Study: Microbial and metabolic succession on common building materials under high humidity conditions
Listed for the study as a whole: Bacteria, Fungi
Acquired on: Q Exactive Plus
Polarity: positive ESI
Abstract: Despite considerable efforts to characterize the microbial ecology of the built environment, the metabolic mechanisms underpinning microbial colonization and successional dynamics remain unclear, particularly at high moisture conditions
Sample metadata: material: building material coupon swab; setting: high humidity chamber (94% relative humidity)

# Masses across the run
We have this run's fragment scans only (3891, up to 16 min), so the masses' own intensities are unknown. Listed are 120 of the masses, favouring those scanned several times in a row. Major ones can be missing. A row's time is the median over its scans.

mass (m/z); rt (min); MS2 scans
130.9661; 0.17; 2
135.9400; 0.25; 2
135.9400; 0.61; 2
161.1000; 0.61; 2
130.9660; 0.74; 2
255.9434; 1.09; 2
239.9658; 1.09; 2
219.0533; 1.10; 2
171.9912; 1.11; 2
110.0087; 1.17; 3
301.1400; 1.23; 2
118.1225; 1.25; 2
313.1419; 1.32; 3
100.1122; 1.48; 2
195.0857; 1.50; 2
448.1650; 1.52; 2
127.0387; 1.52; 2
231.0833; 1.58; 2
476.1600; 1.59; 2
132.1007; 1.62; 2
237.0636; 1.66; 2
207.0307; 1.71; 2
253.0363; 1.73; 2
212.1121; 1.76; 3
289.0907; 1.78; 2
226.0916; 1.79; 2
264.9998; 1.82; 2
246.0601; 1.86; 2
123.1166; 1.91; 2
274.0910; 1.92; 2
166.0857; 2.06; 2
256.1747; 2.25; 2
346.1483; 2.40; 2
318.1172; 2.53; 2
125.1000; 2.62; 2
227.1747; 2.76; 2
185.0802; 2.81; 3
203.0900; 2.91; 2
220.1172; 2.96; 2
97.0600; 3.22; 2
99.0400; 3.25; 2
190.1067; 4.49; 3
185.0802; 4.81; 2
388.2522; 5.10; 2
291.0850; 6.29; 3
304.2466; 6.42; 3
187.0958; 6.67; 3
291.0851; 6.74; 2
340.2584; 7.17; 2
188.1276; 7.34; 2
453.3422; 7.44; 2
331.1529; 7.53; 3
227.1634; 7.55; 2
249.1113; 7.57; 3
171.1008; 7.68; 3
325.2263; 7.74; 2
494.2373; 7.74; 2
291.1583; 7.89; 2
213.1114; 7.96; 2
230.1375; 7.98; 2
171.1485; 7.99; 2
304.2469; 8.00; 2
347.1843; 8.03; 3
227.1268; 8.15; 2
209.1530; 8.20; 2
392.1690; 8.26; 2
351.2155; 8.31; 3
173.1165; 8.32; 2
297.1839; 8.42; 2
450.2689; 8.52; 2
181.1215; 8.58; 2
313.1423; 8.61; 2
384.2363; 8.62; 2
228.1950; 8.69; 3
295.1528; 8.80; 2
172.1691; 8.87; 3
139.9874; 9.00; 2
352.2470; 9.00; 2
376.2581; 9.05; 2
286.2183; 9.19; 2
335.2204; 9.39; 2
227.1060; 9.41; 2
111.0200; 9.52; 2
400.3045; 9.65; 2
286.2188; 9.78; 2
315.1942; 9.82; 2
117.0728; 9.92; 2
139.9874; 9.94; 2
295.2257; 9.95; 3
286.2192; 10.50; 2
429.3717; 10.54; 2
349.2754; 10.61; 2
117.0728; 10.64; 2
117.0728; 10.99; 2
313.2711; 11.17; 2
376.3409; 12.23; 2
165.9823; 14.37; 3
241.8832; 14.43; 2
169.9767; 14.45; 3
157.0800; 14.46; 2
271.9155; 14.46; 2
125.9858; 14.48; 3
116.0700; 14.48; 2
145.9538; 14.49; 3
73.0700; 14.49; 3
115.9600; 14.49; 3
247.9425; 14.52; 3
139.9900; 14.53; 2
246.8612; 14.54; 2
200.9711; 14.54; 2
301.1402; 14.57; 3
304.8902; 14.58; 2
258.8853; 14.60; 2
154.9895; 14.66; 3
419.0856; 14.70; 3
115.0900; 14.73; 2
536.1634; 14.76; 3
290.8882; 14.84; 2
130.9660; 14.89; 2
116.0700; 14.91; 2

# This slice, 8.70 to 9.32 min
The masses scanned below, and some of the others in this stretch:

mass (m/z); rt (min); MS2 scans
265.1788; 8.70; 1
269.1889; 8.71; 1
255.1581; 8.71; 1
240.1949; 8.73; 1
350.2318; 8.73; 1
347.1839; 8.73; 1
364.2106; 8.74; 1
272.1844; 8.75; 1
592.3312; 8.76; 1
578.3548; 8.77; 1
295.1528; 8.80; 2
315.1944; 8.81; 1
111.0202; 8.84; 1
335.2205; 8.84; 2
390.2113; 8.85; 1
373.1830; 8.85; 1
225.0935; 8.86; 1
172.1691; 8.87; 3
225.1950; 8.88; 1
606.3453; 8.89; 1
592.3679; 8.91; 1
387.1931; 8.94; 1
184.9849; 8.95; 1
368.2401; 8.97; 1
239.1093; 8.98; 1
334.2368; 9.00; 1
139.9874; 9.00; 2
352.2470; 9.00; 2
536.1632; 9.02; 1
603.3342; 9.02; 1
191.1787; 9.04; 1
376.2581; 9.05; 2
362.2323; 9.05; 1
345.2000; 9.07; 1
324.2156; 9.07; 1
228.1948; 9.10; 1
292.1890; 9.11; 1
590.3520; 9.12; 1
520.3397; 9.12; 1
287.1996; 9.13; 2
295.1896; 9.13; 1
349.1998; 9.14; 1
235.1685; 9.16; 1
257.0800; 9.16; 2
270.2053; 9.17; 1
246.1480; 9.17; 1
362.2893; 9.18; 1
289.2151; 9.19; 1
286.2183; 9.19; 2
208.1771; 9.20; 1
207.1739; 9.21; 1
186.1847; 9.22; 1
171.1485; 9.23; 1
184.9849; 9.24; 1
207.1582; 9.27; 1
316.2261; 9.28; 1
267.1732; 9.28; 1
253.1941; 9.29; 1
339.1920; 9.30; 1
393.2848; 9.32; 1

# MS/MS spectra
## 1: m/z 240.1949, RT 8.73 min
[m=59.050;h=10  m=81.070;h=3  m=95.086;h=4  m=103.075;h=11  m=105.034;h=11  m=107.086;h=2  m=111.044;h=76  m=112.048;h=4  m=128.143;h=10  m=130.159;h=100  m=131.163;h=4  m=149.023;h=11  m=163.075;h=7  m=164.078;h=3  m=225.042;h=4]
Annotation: C14H26NO2+; most likely C14H25NO2 as [M+H]+. No structure assigned.
Annotated peaks:
- 59.050 = C3H7O+ (C11H19NO lost)
- 103.075 = C5H11O2+ (C9H15N lost)
- 105.034 = C7H5O+
- 111.044 = C6H7O2+ (C8H19N lost)
- 128.143 = C8H18N+ (C6H8O2 lost)
- 130.159 = C8H20N+ (C6H6O2 lost)
Possible structures for C14H25NO2 [M+H]+ (probability):
- [5-[(octylamino)methyl]furan-2-yl]methanol, CCCCCCCCNCc1ccc(CO)o1 (0.45)
- [5-[(dibutylamino)methyl]furan-2-yl]methanol, CCCCN(CCCC)Cc1ccc(CO)o1 (0.24)
- [5-[[bis(2-methylpropyl)amino]methyl]furan-2-yl]methanol, CC(C)CN(Cc1ccc(CO)o1)CC(C)C (0.04)
- other (0.27)

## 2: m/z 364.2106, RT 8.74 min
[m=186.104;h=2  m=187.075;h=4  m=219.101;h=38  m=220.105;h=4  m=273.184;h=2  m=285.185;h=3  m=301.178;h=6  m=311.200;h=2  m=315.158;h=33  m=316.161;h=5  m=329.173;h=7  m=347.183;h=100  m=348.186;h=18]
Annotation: C20H30NO5+; most likely C20H26O5 as [M+NH4]+. No structure assigned.
Annotated peaks:
- 219.101 = C13H15O3+ (C7H15NO2 lost)
- 301.178 = C19H25O3+ (CH5NO2 lost)
- 315.158 = C19H23O4+
- 329.173 = C20H25O4+ (H2O + NH3 lost)
- 347.183 = C20H27O5+ (NH3 lost)
Possible structures for C20H26O5 [M+NH4]+ (probability):
- COC(=O)C1(C)CCCC2(C)c3cc(OC)c(C(=O)O)cc3CCC12 (0.07)
- COC(=O)c1cc(O)cc2c1CCC1C(C)(C(=O)OC)CCCC21C (0.06)
- other (0.87)

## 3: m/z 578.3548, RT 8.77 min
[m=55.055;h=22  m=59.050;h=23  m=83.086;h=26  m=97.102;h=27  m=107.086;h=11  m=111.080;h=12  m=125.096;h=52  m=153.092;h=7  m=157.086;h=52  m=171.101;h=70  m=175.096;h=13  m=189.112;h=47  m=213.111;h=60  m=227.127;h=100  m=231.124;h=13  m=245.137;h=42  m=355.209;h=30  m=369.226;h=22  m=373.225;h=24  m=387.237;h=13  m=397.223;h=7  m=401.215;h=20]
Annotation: Best ion formula, uncertain: C28H52NO11+.
Annotated peaks:
- 55.055 = C4H7+
- 59.050 = C3H7O+
- 83.086 = C6H11+
- 97.102 = C7H13+
- 107.086 = C8H11+
- 111.080 = C7H11O+
- 125.096 = C8H13O+
- 153.092 = C9H13O2+
- 157.086 = C8H13O3+
- 171.101 = C9H15O3+
- 175.096 = C8H15O4+
- 189.112 = C9H17O4+
- 213.111 = C11H17O4+
- 227.127 = C12H19O4+
- 231.124 = C11H19O5+
- 245.137 = C12H21O5+
- 355.209 = C19H31O6+
- 369.226 = C20H33O6+
- 387.237 = C20H35O7+ (C8H17NO4 lost)
- 401.215 = C20H33O8+ (C8H19NO3 lost)

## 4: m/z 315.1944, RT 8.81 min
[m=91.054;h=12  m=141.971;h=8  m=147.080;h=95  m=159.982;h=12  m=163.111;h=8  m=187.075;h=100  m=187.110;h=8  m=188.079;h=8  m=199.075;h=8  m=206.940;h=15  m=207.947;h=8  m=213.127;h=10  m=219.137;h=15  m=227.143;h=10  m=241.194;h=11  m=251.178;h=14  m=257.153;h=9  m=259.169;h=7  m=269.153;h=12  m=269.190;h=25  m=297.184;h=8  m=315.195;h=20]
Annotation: Composition C20H27O3+; not identified further.
Annotated peaks:
- 91.054 = C7H7+
- 147.080 = C10H11O+ (C10H16O2 lost)
- 163.111 = C11H15O+ (C9H12O2 lost)
- 187.075 = C12H11O2+ (C8H16O lost)
- 199.075 = C13H11O2+ (C7H16O lost)
- 213.127 = C15H17O+ (C5H10O2 lost)
- 219.137 = C14H19O2+ (C6H8O lost)
- 227.143 = C16H19O+ (C4H8O2 lost)
- 241.194 = C18H25+ (C2H2O3 lost)
- 251.178 = C19H23+ (CH2O2 + H2O lost)
- 257.153 = C17H21O2+ (C3H6O lost)
- 259.169 = C17H23O2+ (C3H4O lost)
- 269.153 = C18H21O2+ (C2H6O lost)
- 269.190 = C19H25O+ (CH2O2 lost)
- 297.184 = C20H25O2+ (H2O lost)
- 315.195 = C20H27O3+ precursor

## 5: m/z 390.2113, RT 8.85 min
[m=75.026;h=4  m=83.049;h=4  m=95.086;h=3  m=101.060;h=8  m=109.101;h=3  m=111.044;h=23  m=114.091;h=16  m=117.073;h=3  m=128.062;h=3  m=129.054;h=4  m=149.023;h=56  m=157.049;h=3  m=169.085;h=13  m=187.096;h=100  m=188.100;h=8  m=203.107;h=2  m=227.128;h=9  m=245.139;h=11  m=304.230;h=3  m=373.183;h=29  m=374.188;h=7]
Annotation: Composition C18H32NO8+; not identified further.
Annotated peaks:
- 101.060 = C5H9O2+
- 111.044 = C6H7O2+
- 129.054 = C6H9O3+
- 149.023 = C8H5O3+
- 169.085 = C9H13O3+
- 187.096 = C9H15O4+
- 227.128 = C12H19O4+ (C6H13NO4 lost)
- 245.139 = C12H21O5+ (C6H11NO3 lost)
- 373.183 = C18H29O8+ (NH3 lost)

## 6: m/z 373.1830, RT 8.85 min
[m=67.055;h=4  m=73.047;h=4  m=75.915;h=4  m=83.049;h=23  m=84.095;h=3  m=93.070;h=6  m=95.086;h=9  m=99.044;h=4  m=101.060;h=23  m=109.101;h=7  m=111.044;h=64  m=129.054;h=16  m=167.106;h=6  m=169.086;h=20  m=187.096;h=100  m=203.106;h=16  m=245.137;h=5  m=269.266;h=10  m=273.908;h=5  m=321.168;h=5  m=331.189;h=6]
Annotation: Composition C18H29O8+; not identified further.
Annotated peaks:
- 67.055 = C5H7+
- 83.049 = C5H7O+
- 93.070 = C7H9+
- 95.086 = C7H11+
- 99.044 = C5H7O2+
- 101.060 = C5H9O2+
- 109.101 = C8H13+
- 111.044 = C6H7O2+
- 129.054 = C6H9O3+
- 167.106 = C10H15O2+
- 169.086 = C9H13O3+
- 187.096 = C9H15O4+ (C9H14O4 lost)
- 203.106 = C13H15O2+
- 245.137 = C12H21O5+ (C6H8O3 lost)

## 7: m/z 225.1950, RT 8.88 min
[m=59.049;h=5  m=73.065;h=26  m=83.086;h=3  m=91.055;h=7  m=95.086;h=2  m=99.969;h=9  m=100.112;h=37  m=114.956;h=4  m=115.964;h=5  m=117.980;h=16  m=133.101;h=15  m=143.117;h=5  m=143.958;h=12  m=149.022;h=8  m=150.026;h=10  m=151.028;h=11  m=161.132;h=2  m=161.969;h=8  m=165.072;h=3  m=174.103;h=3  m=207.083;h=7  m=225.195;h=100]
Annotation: Tentatively Dicyclohexylurea, O=C(NC1CCCCC1)NC1CCCCC1 (C13H24N2O, [M+H]+).
Annotated peaks:
- 59.049 = C3H7O+ (C10H18N2 lost)
- 73.065 = C4H9O+ (C9H16N2 lost)
- 83.086 = C6H11+ (C7H14N2O lost)
- 91.055 = C7H7+
- 95.086 = C7H11+ (C6H14N2O lost)
- 100.112 = C6H14N+ (C7H11NO lost)
- 133.101 = C10H13+
- 143.117 = C7H15N2O+ (C6H10 lost)
- 161.132 = C12H17+
- 225.195 = C13H25N2O+ precursor
Possible structures for C13H24N2O [M+H]+ (probability):
- Dicyclohexylurea, O=C(NC1CCCCC1)NC1CCCCC1 (0.65)
- other (0.35)

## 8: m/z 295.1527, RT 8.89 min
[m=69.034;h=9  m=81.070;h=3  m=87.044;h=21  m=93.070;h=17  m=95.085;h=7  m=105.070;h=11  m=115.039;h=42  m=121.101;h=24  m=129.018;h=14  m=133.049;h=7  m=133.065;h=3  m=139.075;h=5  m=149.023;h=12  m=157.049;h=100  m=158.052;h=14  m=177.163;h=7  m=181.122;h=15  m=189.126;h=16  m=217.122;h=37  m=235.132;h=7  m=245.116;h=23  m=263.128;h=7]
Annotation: C16H23O5+; most likely C16H22O5 as [M+H]+. No structure assigned.
Annotated peaks:
- 69.034 = C4H5O+
- 87.044 = C4H7O2+
- 93.070 = C7H9+
- 95.085 = C7H11+
- 105.070 = C8H9+ (C8H14O5 lost)
- 115.039 = C5H7O3+ (C11H16O2 lost)
- 121.101 = C9H13+ (C7H10O5 lost)
- 129.018 = C5H5O4+ (C11H18O lost)
- 133.049 = C5H9O4+ (C11H14O lost)
- 139.075 = C8H11O2+ (C8H12O3 lost)
- 149.023 = C8H5O3+ (C8H18O2 lost)
- 157.049 = C7H9O4+ (C9H14O lost)
- 177.163 = C13H21+ (C3H2O5 lost)
- 181.122 = C11H17O2+ (C5H6O3 lost)
- 189.126 = C13H17O+ (C3H6O4 lost)
- 217.122 = C14H17O2+ (C2H6O3 lost)
- 235.132 = C14H19O3+ (C2H4O2 lost)
- 245.116 = C15H17O3+
- 263.128 = C15H19O4+ (CH4O lost)

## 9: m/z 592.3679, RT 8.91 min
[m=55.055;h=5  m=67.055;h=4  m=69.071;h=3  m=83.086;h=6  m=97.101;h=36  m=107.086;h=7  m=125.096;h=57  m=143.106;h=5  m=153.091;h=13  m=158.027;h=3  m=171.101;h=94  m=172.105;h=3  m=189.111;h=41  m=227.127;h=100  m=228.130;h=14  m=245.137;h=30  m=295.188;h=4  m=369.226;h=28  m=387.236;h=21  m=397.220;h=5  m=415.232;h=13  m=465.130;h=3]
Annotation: C29H54NO11+; most likely C29H50O11 as [M+NH4]+. No structure assigned.
Annotated peaks:
- 55.055 = C4H7+
- 83.086 = C6H11+
- 97.101 = C7H13+
- 107.086 = C8H11+
- 125.096 = C8H13O+
- 143.106 = C8H15O2+
- 153.091 = C9H13O2+
- 171.101 = C9H15O3+
- 189.111 = C9H17O4+
- 227.127 = C12H19O4+
- 245.137 = C12H21O5+
- 369.226 = C20H33O6+
- 387.236 = C20H35O7+
- 415.232 = C21H35O8+ (C8H19NO3 lost)

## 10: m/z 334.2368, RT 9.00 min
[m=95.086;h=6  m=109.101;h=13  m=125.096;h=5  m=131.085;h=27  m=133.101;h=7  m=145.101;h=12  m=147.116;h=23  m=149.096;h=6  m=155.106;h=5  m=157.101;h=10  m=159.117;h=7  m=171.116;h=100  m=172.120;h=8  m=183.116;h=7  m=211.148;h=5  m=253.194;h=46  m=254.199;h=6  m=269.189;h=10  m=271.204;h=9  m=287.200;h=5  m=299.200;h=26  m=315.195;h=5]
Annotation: Composition C20H32NO3+; not identified further.
Annotated peaks:
- 95.086 = C7H11+
- 109.101 = C8H13+
- 125.096 = C8H13O+
- 131.085 = C10H11+
- 133.101 = C10H13+
- 145.101 = C11H13+ (C9H19NO3 lost)
- 147.116 = C11H15+ (C9H17NO3 lost)
- 149.096 = C10H13O+ (C10H19NO2 lost)
- 155.106 = C9H15O2+ (C11H17NO lost)
- 157.101 = C12H13+ (C8H19NO3 lost)
- 159.117 = C12H15+ (C8H17NO3 lost)
- 171.116 = C13H15+ (C7H17NO3 lost)
- 183.116 = C14H15+
- 253.194 = C19H25+
- 269.189 = C19H25O+
- 271.204 = C19H27O+ (CH5NO2 lost)
- 287.200 = C19H27O2+ (CH5NO lost)
- 299.200 = C20H27O2+ (H2O + NH3 lost)

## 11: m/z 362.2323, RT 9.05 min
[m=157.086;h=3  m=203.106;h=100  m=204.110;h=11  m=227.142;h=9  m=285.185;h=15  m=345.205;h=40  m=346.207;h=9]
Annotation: C21H32NO4+; most likely C21H28O4 as [M+NH4]+. No structure assigned. Class: Prenol lipids.
Annotated peaks:
- 203.106 = C13H15O2+ (C8H17NO2 lost)
- 227.142 = C16H19O+ (C5H13NO3 lost)
- 285.185 = C19H25O2+ (C2H7NO2 lost)
- 345.205 = C21H29O4+ (NH3 lost)
Possible structures for C21H28O4 [M+NH4]+ (probability):
- COC(=O)C1(C)CCCC2(C)c3cc(OC)c(C(C)=O)cc3CCC12 (0.19)
- Methyl 15-hydroxy-7-oxodehydroabietate, COC(=O)C1(C)CCCC2(C)c3ccc(C(C)(C)O)cc3C(=O)CC12 (0.13)
- COC(=O)C1(C)CCCC2(C)c3cc(O)c(C(C)C)cc3C(=O)CC12 (0.05)
- other (0.63)

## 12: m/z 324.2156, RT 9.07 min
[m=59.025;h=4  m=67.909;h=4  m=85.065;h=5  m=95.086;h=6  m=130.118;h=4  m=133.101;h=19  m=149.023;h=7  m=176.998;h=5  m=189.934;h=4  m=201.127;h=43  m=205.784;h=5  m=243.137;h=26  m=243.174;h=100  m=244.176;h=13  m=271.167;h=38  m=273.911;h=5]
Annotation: Best ion formula, uncertain: C18H30NO4+. Another ion of the same compound would help confirm this.
Annotated peaks:
- 85.065 = C5H9O+
- 95.086 = C7H11+
- 133.101 = C10H13+ (C8H17NO4 lost)
- 149.023 = C8H5O3+
- 243.137 = C16H19O2+
- 243.174 = C17H23O+

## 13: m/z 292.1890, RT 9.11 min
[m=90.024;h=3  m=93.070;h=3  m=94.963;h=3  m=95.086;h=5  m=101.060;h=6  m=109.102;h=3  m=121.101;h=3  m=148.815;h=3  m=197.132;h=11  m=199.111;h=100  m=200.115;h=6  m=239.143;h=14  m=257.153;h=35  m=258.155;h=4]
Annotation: C17H26NO3+; most likely C17H22O3 as [M+NH4]+. No structure assigned.
Annotated peaks:
- 95.086 = C7H11+ (C10H15NO3 lost)
- 101.060 = C5H9O2+ (C12H17NO lost)
- 197.132 = C15H17+
- 199.111 = C14H15O+
- 239.143 = C17H19O+ (2 H2O + NH3 lost)
- 257.153 = C17H21O2+ (H2O + NH3 lost)

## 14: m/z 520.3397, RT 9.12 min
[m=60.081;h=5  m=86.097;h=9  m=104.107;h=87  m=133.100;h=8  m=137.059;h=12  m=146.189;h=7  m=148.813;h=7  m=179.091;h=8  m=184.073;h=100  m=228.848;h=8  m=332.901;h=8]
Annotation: Lipid: LPC 18:2 (C26H50NO7P, [M+H]+). The chain is known only by its carbons and double bonds.
Annotated peaks:
- 60.081 = C3H10N+
- 86.097 = C5H12N+
- 104.107 = C5H14NO+
- 137.059 = C8H9O2+
- 184.073 = C5H15NO4P+

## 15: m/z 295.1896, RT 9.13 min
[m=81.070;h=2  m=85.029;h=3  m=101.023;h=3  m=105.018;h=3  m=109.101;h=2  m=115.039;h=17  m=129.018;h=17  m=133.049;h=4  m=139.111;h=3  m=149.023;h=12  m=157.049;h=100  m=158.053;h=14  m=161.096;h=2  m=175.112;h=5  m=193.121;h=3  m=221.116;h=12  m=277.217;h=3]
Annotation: C17H27O4+; most likely C17H26O4 as [M+H]+. No structure assigned.
Annotated peaks:
- 115.039 = C5H7O3+ (C12H20O lost)
- 129.018 = C5H5O4+ (C12H22 lost)
- 149.023 = C8H5O3+
- 157.049 = C7H9O4+ (C10H18 lost)
- 175.112 = C12H15O+ (C5H12O3 lost)
- 221.116 = C13H17O3+ (C4H10O lost)

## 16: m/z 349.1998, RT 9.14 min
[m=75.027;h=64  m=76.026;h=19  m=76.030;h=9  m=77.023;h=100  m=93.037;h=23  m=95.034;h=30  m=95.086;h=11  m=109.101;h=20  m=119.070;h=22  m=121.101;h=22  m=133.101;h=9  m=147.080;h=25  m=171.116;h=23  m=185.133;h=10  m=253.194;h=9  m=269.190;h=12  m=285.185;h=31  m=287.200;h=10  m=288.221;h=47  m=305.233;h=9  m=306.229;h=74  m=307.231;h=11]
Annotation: C20H29O5+; most likely C20H28O5 as [M+H]+. No structure assigned.
Annotated peaks:
- 77.023 = C2H5O3+
- 95.034 = C2H7O4+
- 95.086 = C7H11+
- 109.101 = C8H13+
- 119.070 = C5H11O3+
- 121.101 = C9H13+
- 133.101 = C10H13+
- 147.080 = C10H11O+
- 171.116 = C13H15+ (C7H14O5 lost)
- 185.133 = C14H17+ (C6H12O5 lost)
- 253.194 = C19H25+ (CH4O5 lost)
- 269.190 = C19H25O+ (CH4O4 lost)
- 285.185 = C19H25O2+ (CH2O2 + H2O lost)
- 287.200 = C19H27O2+ (CH2O3 lost)

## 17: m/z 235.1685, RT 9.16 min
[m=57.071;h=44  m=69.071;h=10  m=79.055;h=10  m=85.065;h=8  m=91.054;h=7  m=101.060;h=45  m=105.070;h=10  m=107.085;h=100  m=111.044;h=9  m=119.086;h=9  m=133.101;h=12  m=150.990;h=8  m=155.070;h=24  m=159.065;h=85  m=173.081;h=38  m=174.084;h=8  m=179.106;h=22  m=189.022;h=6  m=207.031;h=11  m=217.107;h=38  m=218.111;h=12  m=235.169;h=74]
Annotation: C15H23O2+; most likely C15H22O2 as [M+H]+. No structure assigned. Class: Benzene and substituted derivatives.
Annotated peaks:
- 57.071 = C4H9+ (C11H14O2 lost)
- 69.071 = C5H9+ (C10H14O2 lost)
- 79.055 = C6H7+ (C9H16O2 lost)
- 85.065 = C5H9O+ (C10H14O lost)
- 91.054 = C7H7+ (C8H16O2 lost)
- 101.060 = C5H9O2+ (C10H14 lost)
- 105.070 = C8H9+ (C7H14O2 lost)
- 107.085 = C8H11+ (C7H12O2 lost)
- 111.044 = C6H7O2+ (C9H16 lost)
- 119.086 = C9H11+ (C6H12O2 lost)
- 133.101 = C10H13+ (C5H10O2 lost)
- 179.106 = C11H15O2+ (C4H8 lost)
- 235.169 = C15H23O2+ precursor
Possible structures for C15H22O2 [M+H]+ (probability):
- 3,5-Ditert-butyl-4-hydroxybenzaldehyde, CC(C)(C)c1cc(C=O)cc(C(C)(C)C)c1O (0.30)
- 3,5-Di-tert-butylsalicylaldehyde, CC(C)(C)c1cc(C=O)c(O)c(C(C)(C)C)c1 (0.07)
- other (0.63)

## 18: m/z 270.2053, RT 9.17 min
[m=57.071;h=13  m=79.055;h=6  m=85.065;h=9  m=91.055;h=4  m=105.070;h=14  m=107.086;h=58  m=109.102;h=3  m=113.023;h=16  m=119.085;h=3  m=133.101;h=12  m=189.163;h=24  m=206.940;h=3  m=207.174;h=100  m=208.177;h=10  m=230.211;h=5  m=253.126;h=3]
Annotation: C15H28NO3+; most likely C15H24O3 as [M+NH4]+. No structure assigned.
Annotated peaks:
- 57.071 = C4H9+
- 79.055 = C6H7+ (C9H21NO3 lost)
- 85.065 = C5H9O+ (C10H19NO2 lost)
- 91.055 = C7H7+
- 105.070 = C8H9+
- 107.086 = C8H11+ (C7H17NO3 lost)
- 113.023 = C5H5O3+ (C10H23N lost)
- 133.101 = C10H13+
- 189.163 = C14H21+
- 207.174 = C14H23O+ (CH5NO2 lost)

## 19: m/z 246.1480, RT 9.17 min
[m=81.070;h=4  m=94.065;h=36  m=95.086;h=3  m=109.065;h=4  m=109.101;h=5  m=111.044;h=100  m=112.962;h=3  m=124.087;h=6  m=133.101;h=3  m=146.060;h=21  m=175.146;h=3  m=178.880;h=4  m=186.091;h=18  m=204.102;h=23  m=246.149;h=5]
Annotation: C15H20NO2+; most likely C15H19NO2 as [M+H]+. No structure assigned.
Annotated peaks:
- 94.065 = C6H8N+ (C9H12O2 lost)
- 109.101 = C8H13+ (C7H7NO2 lost)
- 111.044 = C6H7O2+ (C9H13N lost)
- 146.060 = C9H8NO+ (C6H12O lost)
- 186.091 = C12H12NO+ (C3H8O lost)
- 204.102 = C12H14NO2+ (C3H6 lost)
- 246.149 = C15H20NO2+ precursor

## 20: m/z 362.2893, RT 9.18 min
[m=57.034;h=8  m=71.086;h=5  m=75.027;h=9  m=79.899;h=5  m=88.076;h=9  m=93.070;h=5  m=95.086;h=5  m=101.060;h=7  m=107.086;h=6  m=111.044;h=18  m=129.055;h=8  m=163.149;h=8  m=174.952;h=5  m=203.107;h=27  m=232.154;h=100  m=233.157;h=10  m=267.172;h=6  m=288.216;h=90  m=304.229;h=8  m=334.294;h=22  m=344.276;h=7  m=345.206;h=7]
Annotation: Composition C19H40NO5+; not identified further.
Annotated peaks:
- 57.034 = C3H5O+
- 71.086 = C5H11+
- 88.076 = C4H10NO+
- 93.070 = C7H9+
- 95.086 = C7H11+
- 101.060 = C5H9O2+
- 107.086 = C8H11+
- 111.044 = C6H7O2+
- 129.055 = C6H9O3+
- 163.149 = C12H19+
- 232.154 = C11H22NO4+ (C8H18O lost)
- 288.216 = C15H30NO4+ (C4H10O lost)
- 334.294 = C18H40NO4+ (CO lost)

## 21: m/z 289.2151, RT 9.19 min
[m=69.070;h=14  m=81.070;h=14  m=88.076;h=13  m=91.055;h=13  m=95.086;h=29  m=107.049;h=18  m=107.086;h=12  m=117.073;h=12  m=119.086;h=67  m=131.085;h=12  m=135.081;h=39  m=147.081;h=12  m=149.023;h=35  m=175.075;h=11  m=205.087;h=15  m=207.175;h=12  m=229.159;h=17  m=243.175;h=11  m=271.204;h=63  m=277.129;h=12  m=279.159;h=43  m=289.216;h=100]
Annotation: Composition C19H29O2+; not identified further.
Annotated peaks:
- 69.070 = C5H9+
- 81.070 = C6H9+
- 91.055 = C7H7+ (C12H22O2 lost)
- 95.086 = C7H11+ (C12H18O2 lost)
- 107.049 = C7H7O+ (C12H22O lost)
- 107.086 = C8H11+ (C11H18O2 lost)
- 119.086 = C9H11+ (C10H18O2 lost)
- 131.085 = C10H11+ (C9H18O2 lost)
- 135.081 = C9H11O+ (C10H18O lost)
- 147.081 = C10H11O+ (C9H18O lost)
- 175.075 = C11H11O2+ (C8H18 lost)
- 207.175 = C14H23O+ (C5H6O lost)
- 229.159 = C16H21O+ (C3H8O lost)
- 243.175 = C17H23O+ (C2H6O lost)
- 271.204 = C19H27O+ (H2O lost)
- 289.216 = C19H29O2+ precursor

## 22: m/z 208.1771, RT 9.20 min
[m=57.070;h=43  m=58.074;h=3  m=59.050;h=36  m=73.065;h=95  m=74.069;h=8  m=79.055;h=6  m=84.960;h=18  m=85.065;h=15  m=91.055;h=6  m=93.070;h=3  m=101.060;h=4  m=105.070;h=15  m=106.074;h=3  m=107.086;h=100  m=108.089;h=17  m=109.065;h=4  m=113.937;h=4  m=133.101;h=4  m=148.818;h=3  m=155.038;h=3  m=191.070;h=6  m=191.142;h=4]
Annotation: Composition C14H23O+; not identified further. The selected precursor is its M+1 isotope peak.

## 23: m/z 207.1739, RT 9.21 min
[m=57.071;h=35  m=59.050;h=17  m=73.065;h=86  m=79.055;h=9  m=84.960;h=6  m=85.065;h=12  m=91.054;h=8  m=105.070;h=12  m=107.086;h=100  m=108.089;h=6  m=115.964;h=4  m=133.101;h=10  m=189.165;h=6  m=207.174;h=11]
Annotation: Composition C14H23O+; not identified further.
Annotated peaks:
- 57.071 = C4H9+ (C10H14O lost)
- 59.050 = C3H7O+ (C11H16 lost)
- 73.065 = C4H9O+ (C10H14 lost)
- 79.055 = C6H7+ (C8H16O lost)
- 85.065 = C5H9O+ (C9H14 lost)
- 91.054 = C7H7+ (C7H16O lost)
- 105.070 = C8H9+ (C6H14O lost)
- 107.086 = C8H11+ (C6H12O lost)
- 133.101 = C10H13+ (C4H10O lost)
- 189.165 = C14H21+ (H2O lost)
- 207.174 = C14H23O+ precursor

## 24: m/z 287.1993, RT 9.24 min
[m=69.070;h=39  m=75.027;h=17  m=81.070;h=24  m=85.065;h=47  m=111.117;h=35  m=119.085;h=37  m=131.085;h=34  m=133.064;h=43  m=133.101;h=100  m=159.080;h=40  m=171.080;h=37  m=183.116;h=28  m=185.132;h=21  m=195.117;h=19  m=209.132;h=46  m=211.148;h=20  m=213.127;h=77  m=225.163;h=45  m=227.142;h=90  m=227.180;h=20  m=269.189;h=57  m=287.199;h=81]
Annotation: Composition C19H27O2+; not identified further.
Annotated peaks:
- 69.070 = C5H9+
- 81.070 = C6H9+
- 85.065 = C5H9O+
- 111.117 = C8H15+ (C11H12O2 lost)
- 119.085 = C9H11+ (C10H16O2 lost)
- 131.085 = C10H11+ (C9H16O2 lost)
- 133.064 = C9H9O+ (C10H18O lost)
- 133.101 = C10H13+ (C9H14O2 lost)
- 159.080 = C11H11O+ (C8H16O lost)
- 171.080 = C12H11O+ (C7H16O lost)
- 183.116 = C14H15+ (C5H12O2 lost)
- 185.132 = C14H17+ (C5H10O2 lost)
- 209.132 = C16H17+
- 211.148 = C16H19+ (C3H8O2 lost)
- 213.127 = C15H17O+ (C4H10O lost)
- 225.163 = C17H21+ (C2H6O2 lost)
- 227.142 = C16H19O+ (C3H8O lost)
- 227.180 = C17H23+ (C2H4O2 lost)
- 269.189 = C19H25O+ (H2O lost)
- 287.199 = C19H27O2+ precursor

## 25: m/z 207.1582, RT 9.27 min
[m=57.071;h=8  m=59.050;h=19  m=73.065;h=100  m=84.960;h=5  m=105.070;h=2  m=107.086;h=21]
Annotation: C10H23O4+; most likely C10H22O4 as [M+H]+. No structure assigned. Class: Organooxygen compounds.
Annotated peaks:
- 57.071 = C4H9+ (C6H14O4 lost)
- 59.050 = C3H7O+ (C7H16O3 lost)
- 73.065 = C4H9O+ (C6H14O3 lost)
- 107.086 = C8H11+
Possible structures for C10H22O4 [M+H]+ (probability):
- COCC(C)OCC(C)OCC(C)O (0.44)
- 2-[2-(2-methoxypropoxy)propoxy]propan-1-ol, COC(C)COC(C)COC(C)CO (0.04)
- other (0.52)

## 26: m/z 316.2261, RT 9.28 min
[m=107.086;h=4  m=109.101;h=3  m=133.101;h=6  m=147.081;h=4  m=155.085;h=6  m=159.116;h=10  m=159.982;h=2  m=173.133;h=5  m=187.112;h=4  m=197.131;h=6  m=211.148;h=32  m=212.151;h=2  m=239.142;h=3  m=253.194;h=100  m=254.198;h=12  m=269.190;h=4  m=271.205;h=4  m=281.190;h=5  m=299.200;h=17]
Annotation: Composition C20H30NO2+; not identified further.
Annotated peaks:
- 133.101 = C10H13+ (C10H17NO2 lost)
- 155.085 = C12H11+ (C8H19NO2 lost)
- 159.116 = C12H15+ (C8H15NO2 lost)
- 173.133 = C13H17+ (C7H13NO2 lost)
- 187.112 = C13H15O+ (C7H15NO lost)
- 197.131 = C15H17+ (C5H13NO2 lost)
- 211.148 = C16H19+ (C4H11NO2 lost)
- 253.194 = C19H25+ (CH5NO2 lost)
- 271.205 = C19H27O+ (CH3NO lost)
- 281.190 = C20H25O+ (H2O + NH3 lost)
- 299.200 = C20H27O2+ (NH3 lost)

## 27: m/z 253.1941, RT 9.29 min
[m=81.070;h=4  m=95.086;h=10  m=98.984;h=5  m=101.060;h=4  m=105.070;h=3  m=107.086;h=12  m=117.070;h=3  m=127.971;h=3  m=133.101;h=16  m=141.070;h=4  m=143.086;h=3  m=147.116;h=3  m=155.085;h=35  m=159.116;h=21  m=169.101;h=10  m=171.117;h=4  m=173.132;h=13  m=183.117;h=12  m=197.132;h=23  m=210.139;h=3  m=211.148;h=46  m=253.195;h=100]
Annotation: Composition C19H25+; not identified further.
Annotated peaks:
- 81.070 = C6H9+ (C13H16 lost)
- 95.086 = C7H11+ (C12H14 lost)
- 105.070 = C8H9+ (C11H16 lost)
- 107.086 = C8H11+ (C11H14 lost)
- 117.070 = C9H9+ (C10H16 lost)
- 133.101 = C10H13+ (C9H12 lost)
- 141.070 = C11H9+ (C8H16 lost)
- 143.086 = C11H11+ (C8H14 lost)
- 147.116 = C11H15+ (C8H10 lost)
- 155.085 = C12H11+ (C7H14 lost)
- 159.116 = C12H15+ (C7H10 lost)
- 169.101 = C13H13+ (C6H12 lost)
- 171.117 = C13H15+ (C6H10 lost)
- 173.132 = C13H17+ (C6H8 lost)
- 183.117 = C14H15+ (C5H10 lost)
- 197.132 = C15H17+ (C4H8 lost)
- 211.148 = C16H19+ (C3H6 lost)
- 253.195 = C19H25+ precursor

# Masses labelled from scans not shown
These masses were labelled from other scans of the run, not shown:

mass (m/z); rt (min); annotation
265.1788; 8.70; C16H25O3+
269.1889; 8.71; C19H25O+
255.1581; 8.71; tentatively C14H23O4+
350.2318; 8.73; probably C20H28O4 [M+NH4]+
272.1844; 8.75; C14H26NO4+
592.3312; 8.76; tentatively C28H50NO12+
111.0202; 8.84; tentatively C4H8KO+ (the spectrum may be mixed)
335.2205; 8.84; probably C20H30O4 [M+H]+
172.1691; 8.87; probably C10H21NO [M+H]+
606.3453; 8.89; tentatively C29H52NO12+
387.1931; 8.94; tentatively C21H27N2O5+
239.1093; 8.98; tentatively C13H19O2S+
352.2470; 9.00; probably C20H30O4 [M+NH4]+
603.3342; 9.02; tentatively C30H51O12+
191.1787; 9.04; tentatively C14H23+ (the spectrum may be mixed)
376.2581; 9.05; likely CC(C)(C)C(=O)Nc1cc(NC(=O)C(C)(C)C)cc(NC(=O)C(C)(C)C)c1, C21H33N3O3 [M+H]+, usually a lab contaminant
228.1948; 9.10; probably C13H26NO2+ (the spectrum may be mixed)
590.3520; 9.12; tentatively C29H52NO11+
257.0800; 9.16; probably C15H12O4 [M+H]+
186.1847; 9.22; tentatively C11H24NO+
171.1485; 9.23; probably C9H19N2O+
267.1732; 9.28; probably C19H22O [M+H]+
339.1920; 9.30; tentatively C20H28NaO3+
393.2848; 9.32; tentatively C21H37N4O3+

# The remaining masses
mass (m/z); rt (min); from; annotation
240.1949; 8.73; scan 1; probably C14H25NO2 [M+H]+
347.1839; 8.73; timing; probably [M+H]+ of the molecule that gives 364.2106 (C20H26O5)
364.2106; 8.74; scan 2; probably C20H26O5 [M+NH4]+
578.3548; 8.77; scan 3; tentatively C28H52NO11+
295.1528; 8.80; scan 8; probably C16H22O5 [M+H]+
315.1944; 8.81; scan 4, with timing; probably [M+H-H2O]+ of the molecule that gives 350.2318 (C20H28O4)
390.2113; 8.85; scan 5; C18H32NO8+
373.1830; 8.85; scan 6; C18H29O8+
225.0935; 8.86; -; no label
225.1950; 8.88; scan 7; tentatively Dicyclohexylurea, C13H24N2O [M+H]+, usually a lab contaminant
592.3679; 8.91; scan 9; probably C29H50O11 [M+NH4]+
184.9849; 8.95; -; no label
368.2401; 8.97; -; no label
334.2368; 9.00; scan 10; C20H32NO3+
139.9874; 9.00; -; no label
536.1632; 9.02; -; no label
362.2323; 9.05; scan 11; probably C21H28O4 [M+NH4]+
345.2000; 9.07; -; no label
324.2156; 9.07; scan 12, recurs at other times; tentatively C18H30NO4+ (perhaps background, or a peak's tail)
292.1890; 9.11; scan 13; probably C17H22O3 [M+NH4]+
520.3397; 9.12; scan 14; LPC 18:2, C26H50NO7P [M+H]+
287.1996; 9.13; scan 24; C19H27O2+
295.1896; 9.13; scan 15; probably C17H26O4 [M+H]+
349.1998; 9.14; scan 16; probably C20H28O5 [M+H]+
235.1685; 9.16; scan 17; probably C15H22O2 [M+H]+
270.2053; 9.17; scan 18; probably C15H24O3 [M+NH4]+
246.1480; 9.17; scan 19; probably C15H19NO2 [M+H]+
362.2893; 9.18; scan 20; C19H40NO5+
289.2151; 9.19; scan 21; C19H29O2+
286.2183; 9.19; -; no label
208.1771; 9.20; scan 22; perhaps an isotope peak of C14H23O+
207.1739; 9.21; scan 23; C14H23O+
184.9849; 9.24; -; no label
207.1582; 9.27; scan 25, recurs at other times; probably C10H22O4 [M+H]+ (perhaps background, or a peak's tail)
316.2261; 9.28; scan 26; C20H30NO2+
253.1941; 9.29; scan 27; C19H25+

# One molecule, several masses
- At 8.73 min, 2 masses probably come from one molecule, C20H28O4: 350.2318 [M+NH4]+ and 315.1944 [M+H-H2O]+.
- At 8.74 min, 2 masses probably come from one molecule, C20H26O5: 364.2106 [M+NH4]+ and 347.1839 [M+H]+.